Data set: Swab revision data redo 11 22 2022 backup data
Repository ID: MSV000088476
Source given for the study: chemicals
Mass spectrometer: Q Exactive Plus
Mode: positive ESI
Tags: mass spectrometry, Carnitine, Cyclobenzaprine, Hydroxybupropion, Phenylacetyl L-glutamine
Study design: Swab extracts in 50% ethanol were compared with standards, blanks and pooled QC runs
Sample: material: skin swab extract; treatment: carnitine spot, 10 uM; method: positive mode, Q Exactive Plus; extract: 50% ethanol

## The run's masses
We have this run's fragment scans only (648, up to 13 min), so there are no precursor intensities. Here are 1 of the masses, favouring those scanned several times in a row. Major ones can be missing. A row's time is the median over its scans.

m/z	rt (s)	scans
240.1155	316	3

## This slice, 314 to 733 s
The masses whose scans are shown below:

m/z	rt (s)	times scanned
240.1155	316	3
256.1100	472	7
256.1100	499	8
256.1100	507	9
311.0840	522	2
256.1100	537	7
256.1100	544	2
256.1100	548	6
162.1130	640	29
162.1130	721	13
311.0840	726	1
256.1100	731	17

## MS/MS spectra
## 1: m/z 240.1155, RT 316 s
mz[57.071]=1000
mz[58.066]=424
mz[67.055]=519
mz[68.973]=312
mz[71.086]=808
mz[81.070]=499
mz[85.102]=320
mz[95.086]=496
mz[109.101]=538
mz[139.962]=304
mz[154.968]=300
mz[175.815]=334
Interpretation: Best ion formula, uncertain: C13H19ClNO+. This scan alone may not settle the call.
Assigned peaks: 57.071 = C4H9+ loss of C9H10ClNO | 58.066 = C3H8N+ loss of C10H11ClO | 67.055 = C5H7+ loss of C8H12ClNO | 71.086 = C5H11+ loss of C8H8ClNO | 81.070 = C6H9+ loss of C7H10ClNO | 85.102 = C6H13+ loss of C7H6ClNO | 95.086 = C7H11+ loss of C6H8ClNO | 109.101 = C8H13+ loss of C5H6ClNO

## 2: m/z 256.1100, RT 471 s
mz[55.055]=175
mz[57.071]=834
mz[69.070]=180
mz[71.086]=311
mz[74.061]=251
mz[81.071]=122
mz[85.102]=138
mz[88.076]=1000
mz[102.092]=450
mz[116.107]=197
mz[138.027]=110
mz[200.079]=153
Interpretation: Ion C13H19ClNO2+, likely [M+H]+ of C13H18ClNO2; structure open. This scan alone may not settle the call.
Assigned peaks: 55.055 = C4H7+ | 57.071 = C4H9+ loss of C9H10ClNO2 | 69.070 = C5H9+ loss of C8H10ClNO2 | 71.086 = C5H11+ loss of C8H8ClNO2 | 74.061 = C3H8NO+ loss of C10H11ClO | 81.071 = C6H9+ loss of C7H10ClNO2 | 85.102 = C6H13+ loss of C7H6ClNO2 | 88.076 = C4H10NO+ loss of C9H9ClO | 102.092 = C5H12NO+ loss of C8H7ClO | 116.107 = C6H14NO+ loss of C7H5ClO

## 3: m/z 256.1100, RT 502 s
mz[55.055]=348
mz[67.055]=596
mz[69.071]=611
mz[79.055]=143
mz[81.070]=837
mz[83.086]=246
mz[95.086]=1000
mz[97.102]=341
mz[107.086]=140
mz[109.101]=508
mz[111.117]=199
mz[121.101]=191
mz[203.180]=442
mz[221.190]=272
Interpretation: Best ion formula, uncertain: C13H19ClNO2+. This scan alone may not settle the call.
Assigned peaks: 55.055 = C4H7+ | 67.055 = C5H7+ loss of C8H12ClNO2 | 69.071 = C5H9+ loss of C8H10ClNO2 | 79.055 = C6H7+ loss of C7H12ClNO2 | 81.070 = C6H9+ loss of C7H10ClNO2 | 83.086 = C6H11+ loss of C7H8ClNO2 | 95.086 = C7H11+ loss of C6H8ClNO2 | 97.102 = C7H13+ loss of C6H6ClNO2 | 107.086 = C8H11+ loss of C5H8ClNO2 | 109.101 = C8H13+ loss of C5H6ClNO2 | 111.117 = C8H15+ loss of C5H4ClNO2 | 121.101 = C9H13+ loss of C4H6ClNO2

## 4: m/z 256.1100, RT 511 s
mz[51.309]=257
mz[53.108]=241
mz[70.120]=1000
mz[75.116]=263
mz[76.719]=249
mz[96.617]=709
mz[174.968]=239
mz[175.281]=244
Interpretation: Best ion formula, uncertain: C13H19ClNO2+. This scan alone may not settle the call.

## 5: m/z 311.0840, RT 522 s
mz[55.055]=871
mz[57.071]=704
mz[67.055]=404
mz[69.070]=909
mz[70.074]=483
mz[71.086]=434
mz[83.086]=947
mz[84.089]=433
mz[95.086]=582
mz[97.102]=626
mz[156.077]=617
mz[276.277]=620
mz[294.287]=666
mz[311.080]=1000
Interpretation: Small ions: 97.102 C7H13+, 95.086 C7H11+, 83.086 C6H11+, 71.086 C5H11+, 69.070 C5H9+, 67.055 C5H7+, 57.071 C4H9+, 55.055 C4H7+.

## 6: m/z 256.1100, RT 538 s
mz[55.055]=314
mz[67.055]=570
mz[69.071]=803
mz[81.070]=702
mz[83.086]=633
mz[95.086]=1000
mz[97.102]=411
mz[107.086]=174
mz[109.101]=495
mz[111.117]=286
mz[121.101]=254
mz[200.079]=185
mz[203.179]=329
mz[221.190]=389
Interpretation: Best ion formula, uncertain: C13H19ClNO2+. This scan alone may not settle the call.
Assigned peaks: 55.055 = C4H7+ | 67.055 = C5H7+ loss of C8H12ClNO2 | 69.071 = C5H9+ loss of C8H10ClNO2 | 81.070 = C6H9+ loss of C7H10ClNO2 | 83.086 = C6H11+ loss of C7H8ClNO2 | 95.086 = C7H11+ loss of C6H8ClNO2 | 97.102 = C7H13+ loss of C6H6ClNO2 | 107.086 = C8H11+ loss of C5H8ClNO2 | 109.101 = C8H13+ loss of C5H6ClNO2 | 111.117 = C8H15+ loss of C5H4ClNO2 | 121.101 = C9H13+ loss of C4H6ClNO2

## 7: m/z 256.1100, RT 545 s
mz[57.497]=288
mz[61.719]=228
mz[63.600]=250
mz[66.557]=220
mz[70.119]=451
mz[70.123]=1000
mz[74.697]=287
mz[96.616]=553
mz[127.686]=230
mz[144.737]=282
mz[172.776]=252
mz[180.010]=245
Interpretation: Best ion formula, uncertain: C13H19ClNO2+. This scan alone may not settle the call.

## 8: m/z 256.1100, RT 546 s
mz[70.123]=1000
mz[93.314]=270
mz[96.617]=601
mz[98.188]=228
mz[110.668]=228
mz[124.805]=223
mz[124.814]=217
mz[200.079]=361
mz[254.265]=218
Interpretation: Best ion formula, uncertain: C13H19ClNO2+. This scan alone may not settle the call.

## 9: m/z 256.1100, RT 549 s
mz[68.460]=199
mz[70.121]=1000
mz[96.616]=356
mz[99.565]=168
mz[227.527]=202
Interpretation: Best ion formula, uncertain: C13H19ClNO2+. This scan alone may not settle the call.

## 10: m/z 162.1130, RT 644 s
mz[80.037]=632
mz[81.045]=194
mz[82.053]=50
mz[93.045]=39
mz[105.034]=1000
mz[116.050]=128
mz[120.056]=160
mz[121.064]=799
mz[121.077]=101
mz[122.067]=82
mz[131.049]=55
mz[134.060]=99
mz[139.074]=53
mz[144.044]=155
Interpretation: Best ion formula, uncertain: C7H16NO3+. This scan alone may not settle the call.

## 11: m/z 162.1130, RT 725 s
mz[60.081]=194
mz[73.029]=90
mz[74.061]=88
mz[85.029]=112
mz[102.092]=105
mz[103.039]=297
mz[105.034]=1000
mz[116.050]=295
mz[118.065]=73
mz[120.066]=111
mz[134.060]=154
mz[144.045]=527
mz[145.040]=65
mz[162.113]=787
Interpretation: Best ion formula, uncertain: C7H16NO3+.

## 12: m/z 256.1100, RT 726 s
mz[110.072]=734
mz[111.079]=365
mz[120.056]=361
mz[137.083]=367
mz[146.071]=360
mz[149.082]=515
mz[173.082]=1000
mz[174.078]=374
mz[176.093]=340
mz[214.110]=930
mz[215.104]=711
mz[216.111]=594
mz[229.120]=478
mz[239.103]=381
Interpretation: Likely magnesium adduct ion: MgC18H16+.

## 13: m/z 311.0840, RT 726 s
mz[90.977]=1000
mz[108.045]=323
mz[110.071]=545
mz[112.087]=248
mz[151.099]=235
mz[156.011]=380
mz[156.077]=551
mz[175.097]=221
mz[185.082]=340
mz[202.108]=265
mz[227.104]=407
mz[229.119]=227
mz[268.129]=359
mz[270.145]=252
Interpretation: Not annotated.

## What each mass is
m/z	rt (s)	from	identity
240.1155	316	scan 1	tentatively C13H19ClNO+
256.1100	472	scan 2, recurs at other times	probably C13H18ClNO2 [M+H]+ (perhaps background, or a peak's tail)
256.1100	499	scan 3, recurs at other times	tentatively C13H19ClNO2+ (perhaps background, or a peak's tail)
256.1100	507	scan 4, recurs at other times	tentatively C13H19ClNO2+ (perhaps background, or a peak's tail)
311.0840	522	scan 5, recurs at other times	unknown (perhaps background, or a peak's tail)
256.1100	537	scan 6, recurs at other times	tentatively C13H19ClNO2+ (perhaps background, or a peak's tail)
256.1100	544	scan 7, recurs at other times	tentatively C13H19ClNO2+ (perhaps background, or a peak's tail)
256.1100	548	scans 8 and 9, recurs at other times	tentatively C13H19ClNO2+ (perhaps background, or a peak's tail)
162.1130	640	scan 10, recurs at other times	tentatively C7H16NO3+ (perhaps background, or a peak's tail)
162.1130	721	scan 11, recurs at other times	tentatively C7H16NO3+ (perhaps background, or a peak's tail)
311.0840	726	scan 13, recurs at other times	unknown (perhaps background, or a peak's tail)
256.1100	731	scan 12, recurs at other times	probably a magnesium adduct ion (perhaps background, or a peak's tail)